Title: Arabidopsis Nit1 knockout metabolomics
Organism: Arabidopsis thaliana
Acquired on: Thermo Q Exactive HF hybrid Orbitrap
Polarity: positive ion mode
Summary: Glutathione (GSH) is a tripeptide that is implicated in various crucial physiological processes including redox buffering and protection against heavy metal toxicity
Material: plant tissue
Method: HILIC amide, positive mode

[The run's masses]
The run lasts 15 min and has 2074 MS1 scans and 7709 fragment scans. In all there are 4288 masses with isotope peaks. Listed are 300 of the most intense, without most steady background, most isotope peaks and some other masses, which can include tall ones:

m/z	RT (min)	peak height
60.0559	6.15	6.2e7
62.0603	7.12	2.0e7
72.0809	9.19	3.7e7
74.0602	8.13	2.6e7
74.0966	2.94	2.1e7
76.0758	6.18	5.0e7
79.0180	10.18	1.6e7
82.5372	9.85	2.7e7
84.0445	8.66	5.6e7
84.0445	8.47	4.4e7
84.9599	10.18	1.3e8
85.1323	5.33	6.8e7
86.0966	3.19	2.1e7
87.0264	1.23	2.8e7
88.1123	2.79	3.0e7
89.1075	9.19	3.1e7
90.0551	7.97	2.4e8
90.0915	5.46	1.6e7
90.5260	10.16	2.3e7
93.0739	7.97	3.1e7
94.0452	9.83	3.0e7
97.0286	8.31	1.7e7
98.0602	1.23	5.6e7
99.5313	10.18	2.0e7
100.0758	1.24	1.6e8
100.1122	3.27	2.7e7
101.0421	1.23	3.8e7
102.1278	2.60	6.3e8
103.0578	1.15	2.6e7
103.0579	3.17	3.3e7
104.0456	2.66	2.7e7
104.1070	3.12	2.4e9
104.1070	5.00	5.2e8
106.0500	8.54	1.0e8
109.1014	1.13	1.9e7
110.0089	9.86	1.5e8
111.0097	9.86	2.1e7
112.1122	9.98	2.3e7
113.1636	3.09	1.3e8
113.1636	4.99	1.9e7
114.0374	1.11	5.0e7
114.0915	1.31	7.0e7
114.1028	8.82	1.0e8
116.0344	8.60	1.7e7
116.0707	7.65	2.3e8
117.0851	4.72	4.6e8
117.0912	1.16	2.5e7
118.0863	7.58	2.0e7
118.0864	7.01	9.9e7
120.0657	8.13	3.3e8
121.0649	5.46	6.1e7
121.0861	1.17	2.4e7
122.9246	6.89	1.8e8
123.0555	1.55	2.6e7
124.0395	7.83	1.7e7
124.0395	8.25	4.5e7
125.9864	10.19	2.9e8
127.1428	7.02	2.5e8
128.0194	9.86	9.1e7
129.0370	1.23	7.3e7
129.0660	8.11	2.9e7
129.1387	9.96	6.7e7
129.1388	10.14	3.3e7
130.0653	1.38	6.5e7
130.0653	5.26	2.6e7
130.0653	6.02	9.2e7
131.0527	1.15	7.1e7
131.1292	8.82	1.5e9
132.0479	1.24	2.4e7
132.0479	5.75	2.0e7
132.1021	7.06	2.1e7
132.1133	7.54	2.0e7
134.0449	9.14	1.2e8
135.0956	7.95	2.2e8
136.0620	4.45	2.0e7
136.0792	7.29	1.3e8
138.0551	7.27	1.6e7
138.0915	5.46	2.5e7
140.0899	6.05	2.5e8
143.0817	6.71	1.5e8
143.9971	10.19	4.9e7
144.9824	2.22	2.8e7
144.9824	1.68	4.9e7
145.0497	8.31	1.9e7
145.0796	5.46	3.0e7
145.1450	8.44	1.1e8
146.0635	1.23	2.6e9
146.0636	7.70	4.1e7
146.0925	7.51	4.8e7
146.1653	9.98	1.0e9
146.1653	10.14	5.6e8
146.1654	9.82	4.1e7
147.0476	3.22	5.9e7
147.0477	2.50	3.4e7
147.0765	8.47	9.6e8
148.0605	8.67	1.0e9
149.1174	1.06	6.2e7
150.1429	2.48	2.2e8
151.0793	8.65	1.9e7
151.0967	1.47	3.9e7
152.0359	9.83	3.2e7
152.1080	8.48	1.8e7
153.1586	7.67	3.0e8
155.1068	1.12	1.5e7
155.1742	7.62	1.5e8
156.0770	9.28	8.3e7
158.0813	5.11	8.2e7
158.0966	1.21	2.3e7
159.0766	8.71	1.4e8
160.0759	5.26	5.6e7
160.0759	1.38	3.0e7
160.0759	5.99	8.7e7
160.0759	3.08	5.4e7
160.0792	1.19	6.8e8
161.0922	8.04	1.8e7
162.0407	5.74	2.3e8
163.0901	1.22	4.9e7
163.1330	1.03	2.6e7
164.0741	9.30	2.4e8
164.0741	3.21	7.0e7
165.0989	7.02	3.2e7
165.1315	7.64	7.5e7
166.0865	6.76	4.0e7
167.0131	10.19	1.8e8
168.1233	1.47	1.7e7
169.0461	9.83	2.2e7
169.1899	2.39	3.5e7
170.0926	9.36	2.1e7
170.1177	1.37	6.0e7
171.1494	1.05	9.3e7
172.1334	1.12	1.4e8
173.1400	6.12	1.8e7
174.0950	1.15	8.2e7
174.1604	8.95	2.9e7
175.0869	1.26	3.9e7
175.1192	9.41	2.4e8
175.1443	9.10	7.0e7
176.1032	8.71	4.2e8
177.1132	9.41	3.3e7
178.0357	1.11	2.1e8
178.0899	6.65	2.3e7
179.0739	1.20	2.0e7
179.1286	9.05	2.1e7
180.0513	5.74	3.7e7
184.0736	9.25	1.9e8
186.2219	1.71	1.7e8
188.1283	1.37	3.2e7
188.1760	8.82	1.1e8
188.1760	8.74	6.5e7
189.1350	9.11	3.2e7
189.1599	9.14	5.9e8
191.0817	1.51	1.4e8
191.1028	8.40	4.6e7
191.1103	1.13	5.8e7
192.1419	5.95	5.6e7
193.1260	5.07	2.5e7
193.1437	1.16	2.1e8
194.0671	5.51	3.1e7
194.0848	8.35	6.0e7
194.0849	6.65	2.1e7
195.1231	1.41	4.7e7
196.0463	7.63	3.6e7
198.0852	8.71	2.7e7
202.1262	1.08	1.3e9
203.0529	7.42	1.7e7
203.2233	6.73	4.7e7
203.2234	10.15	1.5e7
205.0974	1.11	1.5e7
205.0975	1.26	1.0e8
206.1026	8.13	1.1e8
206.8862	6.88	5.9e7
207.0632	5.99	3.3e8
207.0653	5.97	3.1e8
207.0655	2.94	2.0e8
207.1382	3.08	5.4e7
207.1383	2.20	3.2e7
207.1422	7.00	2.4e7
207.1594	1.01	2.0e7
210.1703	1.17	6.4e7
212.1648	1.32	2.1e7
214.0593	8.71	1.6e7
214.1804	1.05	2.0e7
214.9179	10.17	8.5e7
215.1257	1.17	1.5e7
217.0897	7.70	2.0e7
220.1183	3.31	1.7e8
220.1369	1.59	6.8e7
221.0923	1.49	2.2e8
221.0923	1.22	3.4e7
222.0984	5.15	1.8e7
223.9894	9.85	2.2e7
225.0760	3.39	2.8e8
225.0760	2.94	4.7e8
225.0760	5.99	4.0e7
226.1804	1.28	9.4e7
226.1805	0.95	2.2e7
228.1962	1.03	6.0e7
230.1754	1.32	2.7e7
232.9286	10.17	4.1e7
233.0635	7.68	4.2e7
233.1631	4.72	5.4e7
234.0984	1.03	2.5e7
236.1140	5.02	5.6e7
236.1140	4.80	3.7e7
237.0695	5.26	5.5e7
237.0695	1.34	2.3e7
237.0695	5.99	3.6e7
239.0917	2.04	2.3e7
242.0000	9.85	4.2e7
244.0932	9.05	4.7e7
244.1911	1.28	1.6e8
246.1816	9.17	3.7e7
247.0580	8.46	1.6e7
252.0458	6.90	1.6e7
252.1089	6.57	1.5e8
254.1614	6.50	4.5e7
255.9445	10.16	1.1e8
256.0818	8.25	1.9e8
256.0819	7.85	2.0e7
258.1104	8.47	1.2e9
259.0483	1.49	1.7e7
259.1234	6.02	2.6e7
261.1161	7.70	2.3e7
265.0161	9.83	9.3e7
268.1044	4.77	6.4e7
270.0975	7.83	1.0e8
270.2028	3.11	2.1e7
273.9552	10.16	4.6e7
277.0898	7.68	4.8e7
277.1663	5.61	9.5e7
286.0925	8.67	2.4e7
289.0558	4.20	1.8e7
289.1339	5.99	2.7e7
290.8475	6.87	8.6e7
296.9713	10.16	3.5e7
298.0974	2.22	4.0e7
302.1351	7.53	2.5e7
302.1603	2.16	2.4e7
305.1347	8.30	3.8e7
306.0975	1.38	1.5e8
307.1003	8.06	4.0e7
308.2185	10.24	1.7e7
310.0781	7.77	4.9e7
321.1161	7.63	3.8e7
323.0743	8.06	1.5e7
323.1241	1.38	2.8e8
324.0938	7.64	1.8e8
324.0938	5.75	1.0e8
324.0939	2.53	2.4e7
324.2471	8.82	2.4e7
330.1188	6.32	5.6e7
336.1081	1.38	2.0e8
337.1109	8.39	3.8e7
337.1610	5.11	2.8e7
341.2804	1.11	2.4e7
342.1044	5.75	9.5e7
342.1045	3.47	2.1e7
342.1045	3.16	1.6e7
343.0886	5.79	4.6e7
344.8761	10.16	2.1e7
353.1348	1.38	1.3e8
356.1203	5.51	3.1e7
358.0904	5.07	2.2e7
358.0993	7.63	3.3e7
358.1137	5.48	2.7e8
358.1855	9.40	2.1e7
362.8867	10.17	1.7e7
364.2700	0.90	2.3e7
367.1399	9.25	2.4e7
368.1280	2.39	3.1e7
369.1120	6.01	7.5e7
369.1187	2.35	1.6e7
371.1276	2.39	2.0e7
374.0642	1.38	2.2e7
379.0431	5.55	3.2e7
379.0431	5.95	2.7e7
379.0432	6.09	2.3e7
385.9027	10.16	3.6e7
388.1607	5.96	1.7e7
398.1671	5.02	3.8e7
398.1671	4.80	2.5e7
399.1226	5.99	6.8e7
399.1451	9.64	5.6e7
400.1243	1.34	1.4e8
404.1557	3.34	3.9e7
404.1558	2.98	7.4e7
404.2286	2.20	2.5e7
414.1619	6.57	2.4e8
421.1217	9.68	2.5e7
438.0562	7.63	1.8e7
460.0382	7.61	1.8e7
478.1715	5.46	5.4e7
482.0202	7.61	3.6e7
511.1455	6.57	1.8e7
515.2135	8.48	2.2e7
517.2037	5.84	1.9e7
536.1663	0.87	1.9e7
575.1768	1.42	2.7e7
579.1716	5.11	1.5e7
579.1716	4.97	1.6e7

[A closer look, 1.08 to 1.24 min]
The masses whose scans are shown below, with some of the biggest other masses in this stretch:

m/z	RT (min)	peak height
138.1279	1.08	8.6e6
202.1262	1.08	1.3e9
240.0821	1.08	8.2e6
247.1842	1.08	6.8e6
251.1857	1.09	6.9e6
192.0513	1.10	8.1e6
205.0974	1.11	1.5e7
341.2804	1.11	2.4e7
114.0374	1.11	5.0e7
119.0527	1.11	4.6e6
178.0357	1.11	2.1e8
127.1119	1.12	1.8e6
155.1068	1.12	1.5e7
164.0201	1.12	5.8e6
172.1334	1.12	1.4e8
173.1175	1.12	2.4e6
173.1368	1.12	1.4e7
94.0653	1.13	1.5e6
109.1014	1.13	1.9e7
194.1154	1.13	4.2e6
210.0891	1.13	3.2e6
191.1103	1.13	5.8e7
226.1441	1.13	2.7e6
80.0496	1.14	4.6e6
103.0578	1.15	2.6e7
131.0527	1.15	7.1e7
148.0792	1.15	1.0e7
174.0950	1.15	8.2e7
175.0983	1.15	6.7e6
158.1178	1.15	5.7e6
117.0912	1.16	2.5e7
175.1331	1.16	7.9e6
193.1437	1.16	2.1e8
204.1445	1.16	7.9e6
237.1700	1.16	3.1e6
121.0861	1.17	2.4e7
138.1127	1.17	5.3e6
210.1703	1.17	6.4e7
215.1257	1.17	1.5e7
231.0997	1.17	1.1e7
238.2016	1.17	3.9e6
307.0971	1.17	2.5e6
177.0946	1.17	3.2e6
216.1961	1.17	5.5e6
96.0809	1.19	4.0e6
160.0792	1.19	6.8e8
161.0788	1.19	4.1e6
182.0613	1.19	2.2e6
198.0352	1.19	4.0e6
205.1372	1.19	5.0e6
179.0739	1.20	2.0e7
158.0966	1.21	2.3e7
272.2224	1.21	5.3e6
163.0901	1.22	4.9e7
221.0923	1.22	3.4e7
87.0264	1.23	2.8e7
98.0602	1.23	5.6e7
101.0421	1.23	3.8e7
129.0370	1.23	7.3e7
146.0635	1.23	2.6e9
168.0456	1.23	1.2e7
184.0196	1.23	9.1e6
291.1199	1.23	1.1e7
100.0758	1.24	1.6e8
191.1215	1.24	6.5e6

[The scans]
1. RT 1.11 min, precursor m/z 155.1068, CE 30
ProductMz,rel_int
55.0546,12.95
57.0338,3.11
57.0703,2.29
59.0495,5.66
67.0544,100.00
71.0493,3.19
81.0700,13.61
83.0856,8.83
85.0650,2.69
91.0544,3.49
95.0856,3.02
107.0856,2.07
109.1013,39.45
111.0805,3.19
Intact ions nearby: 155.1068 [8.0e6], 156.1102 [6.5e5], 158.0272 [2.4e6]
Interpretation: Composition C9H15O2+; not identified further. Estimated probability 1.00.
Peak formulas, by exact mass: 109.1013 = C8H13+ (loss of CH2O2); 83.0856 = C6H11+ (loss of C3H4O2); 81.0700 = C6H9+ (loss of C3H6O2); 67.0544 = C5H7+ (loss of C4H8O2); 59.0495 = C3H7O+ (loss of C6H8O); 55.0546 = C4H7+

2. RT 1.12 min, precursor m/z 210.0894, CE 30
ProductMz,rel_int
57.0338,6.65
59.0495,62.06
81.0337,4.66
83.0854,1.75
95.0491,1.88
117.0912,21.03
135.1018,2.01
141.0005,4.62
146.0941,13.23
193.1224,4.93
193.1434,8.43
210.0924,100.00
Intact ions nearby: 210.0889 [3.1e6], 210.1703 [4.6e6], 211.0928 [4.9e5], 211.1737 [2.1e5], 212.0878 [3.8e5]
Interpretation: Tentative formulas, best first: C7H17NO4P+, score 0.53. Assuming C7H17NO4P+: fragment formulas: 81.0337 C5H5O+, 59.0495 C3H7O+, 57.0338 C3H5O+. The spectrum may be mixed.

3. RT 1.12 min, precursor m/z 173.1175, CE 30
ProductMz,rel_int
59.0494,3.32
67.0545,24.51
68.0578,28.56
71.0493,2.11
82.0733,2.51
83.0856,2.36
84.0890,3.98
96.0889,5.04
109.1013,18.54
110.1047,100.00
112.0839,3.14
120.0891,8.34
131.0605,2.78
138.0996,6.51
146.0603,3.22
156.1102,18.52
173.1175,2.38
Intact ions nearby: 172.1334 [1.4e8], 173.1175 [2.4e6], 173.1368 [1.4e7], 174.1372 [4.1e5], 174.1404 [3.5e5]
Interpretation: Tentative composition C9H17O3+. Much of the strong signal is not assigned to this ion. The spectrum may be mixed.

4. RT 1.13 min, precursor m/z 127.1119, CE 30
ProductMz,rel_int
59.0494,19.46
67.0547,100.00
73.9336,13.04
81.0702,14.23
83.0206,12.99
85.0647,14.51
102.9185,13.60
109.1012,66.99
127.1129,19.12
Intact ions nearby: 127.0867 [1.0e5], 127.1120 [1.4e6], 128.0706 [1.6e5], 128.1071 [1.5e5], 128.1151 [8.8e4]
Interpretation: Composition C8H15O+; not identified further. Estimated probability 0.99.
Peak formulas, by exact mass: 127.1129 = precursor; 109.1012 = C8H13+ (loss of H2O); 85.0647 = C5H9O+ (loss of C3H6); 81.0702 = C6H9+ (loss of C2H6O); 67.0547 = C5H7+ (loss of C3H8O); 59.0494 = C3H7O+ (loss of C5H8)
Chance of each structure for C8H14O [M+H]+: oct-4-en-2-one, CCCC=CCC(C)=O (0.24); sulcatone, CC(=O)CCC=C(C)C (0.08); other (0.68)

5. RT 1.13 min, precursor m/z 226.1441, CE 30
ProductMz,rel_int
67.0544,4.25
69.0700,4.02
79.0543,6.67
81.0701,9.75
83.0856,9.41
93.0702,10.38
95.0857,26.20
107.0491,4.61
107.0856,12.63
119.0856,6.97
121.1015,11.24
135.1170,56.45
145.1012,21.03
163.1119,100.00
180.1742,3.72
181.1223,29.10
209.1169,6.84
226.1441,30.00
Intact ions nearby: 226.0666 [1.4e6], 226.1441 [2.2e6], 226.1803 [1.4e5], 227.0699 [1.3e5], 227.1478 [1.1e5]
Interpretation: Composition C12H20NO3+; not identified further. Estimated probability 1.00.
Peak formulas, by exact mass: 226.1441 = precursor; 209.1169 = C12H17O3+ (loss of NH3); 181.1223 = C11H17O2+ (loss of CH3NO); 163.1119 = C11H15O+ (loss of CH5NO2); 145.1012 = C11H13+; 135.1170 = C10H15+ (loss of C2H5NO3); 121.1015 = C9H13+; 119.0856 = C9H11+; 107.0856 = C8H11+; 107.0491 = C7H7O+; 95.0857 = C7H11+; 93.0702 = C7H9+; 83.0856 = C6H11+; 81.0701 = C6H9+; 79.0543 = C6H7+; 69.0700 = C5H9+; 67.0544 = C5H7+

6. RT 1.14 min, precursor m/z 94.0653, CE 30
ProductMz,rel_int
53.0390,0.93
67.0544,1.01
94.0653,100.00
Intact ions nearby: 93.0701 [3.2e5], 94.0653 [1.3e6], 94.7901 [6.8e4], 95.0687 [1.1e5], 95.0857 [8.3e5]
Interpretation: Composition C6H8N+; not identified further. Estimated probability 1.00.
Peak formulas, by exact mass: 94.0653 = precursor; 67.0544 = C5H7+ (loss of HCN); 53.0390 = C4H5+ (loss of C2H3N)

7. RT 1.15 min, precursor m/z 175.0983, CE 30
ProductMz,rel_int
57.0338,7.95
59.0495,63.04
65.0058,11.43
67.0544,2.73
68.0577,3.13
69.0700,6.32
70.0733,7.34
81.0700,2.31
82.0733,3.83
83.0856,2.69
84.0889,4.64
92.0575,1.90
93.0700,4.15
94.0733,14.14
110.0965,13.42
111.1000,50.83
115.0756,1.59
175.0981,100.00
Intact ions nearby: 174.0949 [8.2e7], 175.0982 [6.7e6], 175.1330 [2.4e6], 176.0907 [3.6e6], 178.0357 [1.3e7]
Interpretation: C8H16NOS+; most likely C8H15NOS as [M+H]+. No structure assigned. The selected precursor is its M+1 isotope peak. Estimated probability 0.92.

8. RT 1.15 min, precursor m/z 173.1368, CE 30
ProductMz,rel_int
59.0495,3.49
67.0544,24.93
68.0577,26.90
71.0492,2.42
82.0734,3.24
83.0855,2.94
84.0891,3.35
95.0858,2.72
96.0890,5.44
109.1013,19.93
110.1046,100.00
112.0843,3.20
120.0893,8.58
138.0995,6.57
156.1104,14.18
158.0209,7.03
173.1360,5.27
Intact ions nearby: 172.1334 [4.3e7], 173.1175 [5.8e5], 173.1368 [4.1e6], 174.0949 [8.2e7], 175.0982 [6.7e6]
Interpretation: Composition C9H18NO2+; not identified further. The selected precursor is its M+1 isotope peak.

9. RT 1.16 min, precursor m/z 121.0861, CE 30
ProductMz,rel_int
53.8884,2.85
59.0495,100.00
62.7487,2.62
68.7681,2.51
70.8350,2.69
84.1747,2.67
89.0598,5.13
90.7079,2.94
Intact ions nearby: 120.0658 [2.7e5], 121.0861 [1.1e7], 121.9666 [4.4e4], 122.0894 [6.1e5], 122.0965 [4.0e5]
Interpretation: C5H13O3+; most likely C5H12O3 as [M+H]+. No structure assigned. Estimated probability 0.99. Likely class: Organooxygen compounds.
Peak formulas, by exact mass: 89.0598 = C4H9O2+ (loss of CH4O); 59.0495 = C3H7O+ (loss of C2H6O2)
Chance of each structure for C5H12O3 [M+H]+: 2-(2-Methoxyethoxy)ethanol, COCCOCCO (0.46); other (0.54)

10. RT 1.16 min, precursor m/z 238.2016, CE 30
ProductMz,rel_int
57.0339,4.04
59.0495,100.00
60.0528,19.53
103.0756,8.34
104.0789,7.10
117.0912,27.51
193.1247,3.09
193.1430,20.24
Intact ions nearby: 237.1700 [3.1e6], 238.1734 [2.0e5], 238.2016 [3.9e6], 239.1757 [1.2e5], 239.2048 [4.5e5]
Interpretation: C11H28NO4+; most likely C11H24O4 as [M+NH4]+. No structure assigned. Estimated probability 0.95. Likely class: Organooxygen compounds.
Peak formulas, by exact mass: 193.1430 = C9H21O4+ (loss of C2H7N); 117.0912 = C6H13O2+; 103.0756 = C5H11O2+; 59.0495 = C3H7O+; 57.0339 = C3H5O+
Chance of each structure for C11H24O4 [M+NH4]+: CCOC(C)OCC(C)OC(C)OCC (0.08); 1-[1-(1-ethoxypropan-2-yloxy)propan-2-yloxy]propan-2-ol, CCOCC(C)OCC(C)OCC(C)O (0.04); other (0.88)

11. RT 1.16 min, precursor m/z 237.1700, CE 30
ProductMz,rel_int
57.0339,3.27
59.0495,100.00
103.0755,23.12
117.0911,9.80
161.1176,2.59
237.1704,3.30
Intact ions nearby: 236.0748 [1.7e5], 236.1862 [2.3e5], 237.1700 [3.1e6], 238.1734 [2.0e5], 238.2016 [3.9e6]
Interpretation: C11H25O5+; most likely C11H24O5 as [M+H]+. No structure assigned. Estimated probability 0.99. Likely class: Organooxygen compounds.
Peak formulas, by exact mass: 237.1704 = precursor; 117.0911 = C6H13O2+; 103.0755 = C5H11O2+; 59.0495 = C3H7O+

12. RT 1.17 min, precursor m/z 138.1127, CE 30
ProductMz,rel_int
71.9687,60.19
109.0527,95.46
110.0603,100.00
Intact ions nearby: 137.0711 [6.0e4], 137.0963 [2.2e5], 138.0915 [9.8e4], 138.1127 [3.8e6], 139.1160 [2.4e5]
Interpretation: Composition C5H16NO3+; not identified further. Another ion of the same compound would help confirm this.

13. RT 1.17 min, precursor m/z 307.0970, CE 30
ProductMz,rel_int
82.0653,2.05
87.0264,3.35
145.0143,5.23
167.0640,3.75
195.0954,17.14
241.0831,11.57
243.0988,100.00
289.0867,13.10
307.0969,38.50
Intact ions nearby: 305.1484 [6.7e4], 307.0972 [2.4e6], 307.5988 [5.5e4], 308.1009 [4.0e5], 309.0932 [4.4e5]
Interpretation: Tentative composition C12H23N2OS3+. Estimated probability 0.57.
Peak formulas, by exact mass: 307.0969 = precursor; 289.0867 = C12H21N2S3+ (loss of H2O); 243.0988 = C11H19N2S2+ (loss of CH4OS); 241.0831 = C11H17N2S2+; 195.0954 = C10H15N2S+; 145.0143 = C6H9S2+

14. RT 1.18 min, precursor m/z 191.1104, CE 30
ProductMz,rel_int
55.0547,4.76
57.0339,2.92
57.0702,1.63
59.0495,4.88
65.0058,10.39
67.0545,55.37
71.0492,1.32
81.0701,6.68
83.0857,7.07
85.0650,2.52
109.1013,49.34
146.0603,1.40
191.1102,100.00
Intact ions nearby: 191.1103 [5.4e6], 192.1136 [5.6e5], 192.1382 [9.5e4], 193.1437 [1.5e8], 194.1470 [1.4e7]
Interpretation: Composition C9H19O2S+; not identified further. Estimated probability 0.99.
Peak formulas, by exact mass: 191.1102 = precursor; 109.1013 = C8H13+; 85.0650 = C5H9O+; 83.0857 = C6H11+; 81.0701 = C6H9+; 67.0545 = C5H7+; 65.0058 = CH5OS+; 59.0495 = C3H7O+; 57.0339 = C3H5O+; 55.0547 = C4H7+

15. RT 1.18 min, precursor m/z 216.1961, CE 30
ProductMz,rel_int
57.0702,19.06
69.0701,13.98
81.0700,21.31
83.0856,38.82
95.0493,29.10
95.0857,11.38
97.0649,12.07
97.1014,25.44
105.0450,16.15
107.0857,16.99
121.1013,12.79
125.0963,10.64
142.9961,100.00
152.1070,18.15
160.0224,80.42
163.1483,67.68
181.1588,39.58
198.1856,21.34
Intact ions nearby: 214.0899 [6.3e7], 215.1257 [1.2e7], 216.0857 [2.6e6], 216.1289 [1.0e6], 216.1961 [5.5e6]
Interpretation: Tentative composition C12H26NO2+. Estimated probability 0.52.
Peak formulas, by exact mass: 198.1856 = C12H24NO+ (loss of H2O); 181.1588 = C12H21O+ (loss of H2O + NH3); 163.1483 = C12H19+ (loss of 2 H2O + NH3); 121.1013 = C9H13+; 107.0857 = C8H11+; 97.1014 = C7H13+; 97.0649 = C6H9O+; 95.0857 = C7H11+; 95.0493 = C6H7O+; 83.0856 = C6H11+; 81.0700 = C6H9+; 69.0701 = C5H9+; 57.0702 = C4H9+

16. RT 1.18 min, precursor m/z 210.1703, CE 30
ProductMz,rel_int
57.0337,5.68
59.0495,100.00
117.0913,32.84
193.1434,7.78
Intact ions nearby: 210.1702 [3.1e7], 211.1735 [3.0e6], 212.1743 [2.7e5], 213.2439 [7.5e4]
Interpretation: C9H24NO4+; most likely C9H20O4 as [M+NH4]+. No structure assigned. Estimated probability 0.98. Likely class: Organooxygen compounds.
Peak formulas, by exact mass: 193.1434 = C9H21O4+ (loss of NH3); 117.0913 = C6H13O2+; 59.0495 = C3H7O+; 57.0337 = C3H5O+
Chance of each structure for C9H20O4 [M+NH4]+: 1-[2-(2-hydroxypropoxy)propoxy]propan-2-ol, CC(O)COCC(C)OCC(C)O (0.14); 3-[3-(3-hydroxypropoxy)propoxy]propan-1-ol, OCCCOCCCOCCCO (0.12); 2-[2-(2-hydroxypropoxy)propoxy]propan-1-ol, CC(O)COC(C)COC(C)CO (0.07); other (0.67)

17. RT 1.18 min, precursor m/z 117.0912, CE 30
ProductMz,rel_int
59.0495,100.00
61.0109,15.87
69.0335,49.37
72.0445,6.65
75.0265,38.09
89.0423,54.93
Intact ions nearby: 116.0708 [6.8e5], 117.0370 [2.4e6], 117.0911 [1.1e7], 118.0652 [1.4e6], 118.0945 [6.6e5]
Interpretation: Appears at about the same time as scan 16, whose fragments include this mass, so it may be a piece formed before the scan. From this scan alone: Composition C6H13O2+; not identified further. Estimated probability 1.00.
Peak formulas, by exact mass: 69.0335 = C4H5O+; 59.0495 = C3H7O+ (loss of C3H6O)

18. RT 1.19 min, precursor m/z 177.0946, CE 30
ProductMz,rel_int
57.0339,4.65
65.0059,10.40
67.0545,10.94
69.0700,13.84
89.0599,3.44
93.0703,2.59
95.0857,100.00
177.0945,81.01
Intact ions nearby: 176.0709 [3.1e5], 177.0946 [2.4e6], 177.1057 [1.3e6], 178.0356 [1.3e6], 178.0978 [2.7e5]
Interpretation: C8H17O2S+; most likely C8H16O2S as [M+H]+. No structure assigned. Estimated probability 0.73.
Peak formulas, by exact mass: 177.0945 = precursor; 95.0857 = C7H11+; 69.0700 = C5H9+; 67.0545 = C5H7+; 65.0059 = CH5OS+; 57.0339 = C3H5O+

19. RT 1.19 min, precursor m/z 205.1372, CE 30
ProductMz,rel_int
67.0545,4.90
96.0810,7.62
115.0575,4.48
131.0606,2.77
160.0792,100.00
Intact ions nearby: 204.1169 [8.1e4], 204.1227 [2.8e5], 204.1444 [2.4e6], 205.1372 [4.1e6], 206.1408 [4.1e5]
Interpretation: Tentative composition C9H21N2OS+. Estimated probability 0.83.
Peak formulas, by exact mass: 160.0792 = C7H14NOS+ (loss of C2H7N); 115.0575 = C6H11S+ (loss of C3H10N2O); 96.0810 = C6H10N+; 67.0545 = C5H7+

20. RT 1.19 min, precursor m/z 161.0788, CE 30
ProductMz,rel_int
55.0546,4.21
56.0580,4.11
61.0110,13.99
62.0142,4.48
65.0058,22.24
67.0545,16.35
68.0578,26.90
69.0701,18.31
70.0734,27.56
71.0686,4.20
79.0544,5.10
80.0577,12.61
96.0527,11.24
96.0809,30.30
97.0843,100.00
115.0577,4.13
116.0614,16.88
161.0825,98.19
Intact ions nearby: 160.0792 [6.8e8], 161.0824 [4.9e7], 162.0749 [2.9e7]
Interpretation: By mass alone: 96.0809 C6H10N+. The spectrum may be mixed.

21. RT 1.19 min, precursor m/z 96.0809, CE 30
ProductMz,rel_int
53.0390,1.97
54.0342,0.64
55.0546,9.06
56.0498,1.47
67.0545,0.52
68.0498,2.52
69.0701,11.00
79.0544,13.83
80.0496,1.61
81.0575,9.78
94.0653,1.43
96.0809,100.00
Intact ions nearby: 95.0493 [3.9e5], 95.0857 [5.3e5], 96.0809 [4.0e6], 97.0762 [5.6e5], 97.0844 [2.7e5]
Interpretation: Composition C6H10N+; not identified further. May be an in-source fragment. Estimated probability 1.00.
Peak formulas, by exact mass: 96.0809 = precursor; 80.0496 = C5H6N+ (loss of CH4); 79.0544 = C6H7+ (loss of NH3); 69.0701 = C5H9+ (loss of HCN); 68.0498 = C4H6N+ (loss of C2H4); 56.0498 = C3H6N+ (loss of C3H4); 55.0546 = C4H7+ (loss of C2H3N); 54.0342 = C3H4N+ (loss of C3H6); 53.0390 = C4H5+ (loss of C2H5N)

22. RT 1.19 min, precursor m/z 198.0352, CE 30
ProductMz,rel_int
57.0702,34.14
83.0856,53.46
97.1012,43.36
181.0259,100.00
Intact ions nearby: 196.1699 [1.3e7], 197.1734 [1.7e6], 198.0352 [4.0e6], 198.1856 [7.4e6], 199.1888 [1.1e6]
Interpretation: Composition C7H13KNOS+; not identified further. Another ion of the same compound would help confirm this. Estimated probability 0.95. The spectrum may be mixed.
Peak formulas, by exact mass: 97.1012 = C7H13+; 83.0856 = C6H11+; 57.0702 = C4H9+

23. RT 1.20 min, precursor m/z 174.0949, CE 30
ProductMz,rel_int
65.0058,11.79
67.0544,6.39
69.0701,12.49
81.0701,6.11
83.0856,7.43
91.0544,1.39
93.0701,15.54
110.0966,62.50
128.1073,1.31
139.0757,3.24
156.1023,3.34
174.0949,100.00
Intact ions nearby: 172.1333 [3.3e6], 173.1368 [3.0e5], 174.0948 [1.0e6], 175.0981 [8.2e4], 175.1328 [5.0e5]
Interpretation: Composition C8H16NOS+; not identified further. Estimated probability 1.00.
Peak formulas, by exact mass: 174.0949 = precursor; 110.0966 = C7H12N+ (loss of CH4OS); 93.0701 = C7H9+; 83.0856 = C6H11+ (loss of C2H5NOS); 81.0701 = C6H9+ (loss of C2H7NOS); 69.0701 = C5H9+; 67.0544 = C5H7+; 65.0058 = CH5OS+

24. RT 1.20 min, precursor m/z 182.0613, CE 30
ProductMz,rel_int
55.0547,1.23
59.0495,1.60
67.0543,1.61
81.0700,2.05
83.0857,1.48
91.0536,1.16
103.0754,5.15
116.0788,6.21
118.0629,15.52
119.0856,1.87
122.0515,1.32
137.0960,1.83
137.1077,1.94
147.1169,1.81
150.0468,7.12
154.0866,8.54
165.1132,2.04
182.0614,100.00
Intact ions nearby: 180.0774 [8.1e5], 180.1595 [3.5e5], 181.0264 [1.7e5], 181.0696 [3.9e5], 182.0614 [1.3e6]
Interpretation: Elutes with scan 22, and together they fit one molecule, C7H13NOS, as [M+K]+ there and [M+Na]+ here. So this ion is probably C7H13NNaOS+.

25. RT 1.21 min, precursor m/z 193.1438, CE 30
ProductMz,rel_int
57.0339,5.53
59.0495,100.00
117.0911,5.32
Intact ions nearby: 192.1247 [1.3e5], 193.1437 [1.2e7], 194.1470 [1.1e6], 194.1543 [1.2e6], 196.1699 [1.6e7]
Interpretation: Appears at about the same time as scan 16, and together they fit one molecule, C9H20O4, as [M+NH4]+ there and [M+H]+ here. So this ion is probably C9H21O4+.
Peak formulas, by exact mass: 117.0911 = C6H13O2+ (loss of C3H8O2); 59.0495 = C3H7O+; 57.0339 = C3H5O+
Chance of each structure for C9H20O4 [M+H]+: 3-[3-(3-hydroxypropoxy)propoxy]propan-1-ol, OCCCOCCCOCCCO (0.15); 2-[2-(2-hydroxypropoxy)propoxy]propan-1-ol, CC(O)COC(C)COC(C)CO (0.07); other (0.78)

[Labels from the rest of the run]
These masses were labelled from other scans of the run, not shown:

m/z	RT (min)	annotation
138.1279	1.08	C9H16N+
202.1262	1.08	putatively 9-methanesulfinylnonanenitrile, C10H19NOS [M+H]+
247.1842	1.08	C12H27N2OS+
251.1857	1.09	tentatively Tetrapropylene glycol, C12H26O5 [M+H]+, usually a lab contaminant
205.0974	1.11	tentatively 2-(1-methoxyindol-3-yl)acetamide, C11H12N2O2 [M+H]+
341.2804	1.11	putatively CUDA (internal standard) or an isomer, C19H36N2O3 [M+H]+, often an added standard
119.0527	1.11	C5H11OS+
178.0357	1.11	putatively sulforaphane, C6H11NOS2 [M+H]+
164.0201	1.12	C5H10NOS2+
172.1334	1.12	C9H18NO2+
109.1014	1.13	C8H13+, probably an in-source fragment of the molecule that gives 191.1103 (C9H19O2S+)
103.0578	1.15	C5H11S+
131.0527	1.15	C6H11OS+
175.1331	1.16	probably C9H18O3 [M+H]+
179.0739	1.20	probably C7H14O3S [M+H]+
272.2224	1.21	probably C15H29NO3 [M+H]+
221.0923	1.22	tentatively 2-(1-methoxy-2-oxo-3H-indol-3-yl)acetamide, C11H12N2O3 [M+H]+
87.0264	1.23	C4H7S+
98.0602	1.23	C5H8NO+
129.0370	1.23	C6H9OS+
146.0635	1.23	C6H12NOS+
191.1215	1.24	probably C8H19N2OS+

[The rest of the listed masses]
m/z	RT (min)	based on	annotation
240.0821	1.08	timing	probably [M+K]+ of the molecule that gives 202.1262 (putatively 9-methanesulfinylnonanenitrile)
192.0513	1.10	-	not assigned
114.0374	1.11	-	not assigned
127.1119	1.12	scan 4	C8H15O+
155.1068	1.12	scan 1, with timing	probably [M+H-NH3]+ of the molecule that gives 172.1334 (C9H17NO2)
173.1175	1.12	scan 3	tentatively C9H17O3+ (the spectrum may be mixed)
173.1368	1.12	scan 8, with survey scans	probably an isotope peak of 172.1334
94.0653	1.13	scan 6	C6H8N+
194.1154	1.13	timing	probably [M+Na]+ of the molecule that gives 172.1334 (C9H17NO2)
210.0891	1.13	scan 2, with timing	probably [M+K]+ of the molecule that gives 172.1334 (C9H17NO2)
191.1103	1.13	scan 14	C9H19O2S+
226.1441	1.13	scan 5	C12H20NO3+
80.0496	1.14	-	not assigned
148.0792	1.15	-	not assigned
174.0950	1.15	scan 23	C8H16NOS+
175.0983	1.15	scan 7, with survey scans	probably an isotope peak of 174.0950
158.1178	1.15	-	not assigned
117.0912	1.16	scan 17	C6H13O2+
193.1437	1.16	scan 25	probably C9H20O4 [M+H]+
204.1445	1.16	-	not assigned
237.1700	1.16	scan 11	probably C11H24O5 [M+H]+
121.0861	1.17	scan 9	probably C5H12O3 [M+H]+
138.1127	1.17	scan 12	probably C5H16NO3+
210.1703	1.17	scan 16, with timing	probably [M+NH4]+ of the molecule that gives 193.1437 (C9H20O4)
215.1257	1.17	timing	probably [M+Na]+ of the molecule that gives 193.1437 (C9H20O4)
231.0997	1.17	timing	probably [M+K]+ of the molecule that gives 193.1437 (C9H20O4)
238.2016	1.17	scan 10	probably C11H24O4 [M+NH4]+
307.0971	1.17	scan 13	tentatively C12H23N2OS3+
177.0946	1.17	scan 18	probably C8H16O2S [M+H]+
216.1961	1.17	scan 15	tentatively C12H26NO2+
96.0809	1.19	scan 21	C6H10N+
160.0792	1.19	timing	probably [M+H]+ of the molecule that gives 198.0352 (C7H13NOS)
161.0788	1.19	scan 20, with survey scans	probably an isotope peak of 160.0792
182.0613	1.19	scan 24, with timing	probably [M+Na]+ of the molecule that gives 198.0352 (C7H13NOS)
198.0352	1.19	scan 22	probably C7H13KNOS+ (the spectrum may be mixed), which with 160.0792 and 182.0613 fits [M+K]+ of C7H13NOS
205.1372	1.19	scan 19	tentatively C9H21N2OS+
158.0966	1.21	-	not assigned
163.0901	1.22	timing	probably [M+NH4]+ of the molecule that gives 146.0635 (C6H11NOS)
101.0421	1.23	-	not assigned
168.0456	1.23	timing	probably [M+Na]+ of the molecule that gives 146.0635 (C6H11NOS)
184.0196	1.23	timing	probably [M+K]+ of the molecule that gives 146.0635 (C6H11NOS)
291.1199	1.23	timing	probably [2M+H]+ of the molecule that gives 146.0635 (C6H11NOS)
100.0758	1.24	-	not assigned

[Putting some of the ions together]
- At 1.08 min, 2 masses probably come from one molecule, putatively 9-methanesulfinylnonanenitrile (C10H19NOS): 202.1262 [M+H]+ and 240.0821 [M+K]+.
- At 1.12 min, 4 masses probably come from one molecule, C9H17NO2: 172.1334 [M+H]+, 194.1154 [M+Na]+, 210.0891 [M+K]+ and 155.1068 [M+H-NH3]+.
- At 1.16 min, 4 masses probably come from one molecule, C9H20O4: 193.1437 [M+H]+, 215.1257 [M+Na]+, 210.1703 [M+NH4]+ and 231.0997 [M+K]+.
- At 1.19 min, 3 masses probably come from one molecule, C7H13NOS: 198.0352 [M+K]+, 160.0792 [M+H]+ and 182.0613 [M+Na]+.
- At 1.23 min, 5 masses probably come from one molecule, C6H11NOS: 146.0635 [M+H]+, 168.0456 [M+Na]+, 163.0901 [M+NH4]+, 184.0196 [M+K]+ and 291.1199 [2M+H]+.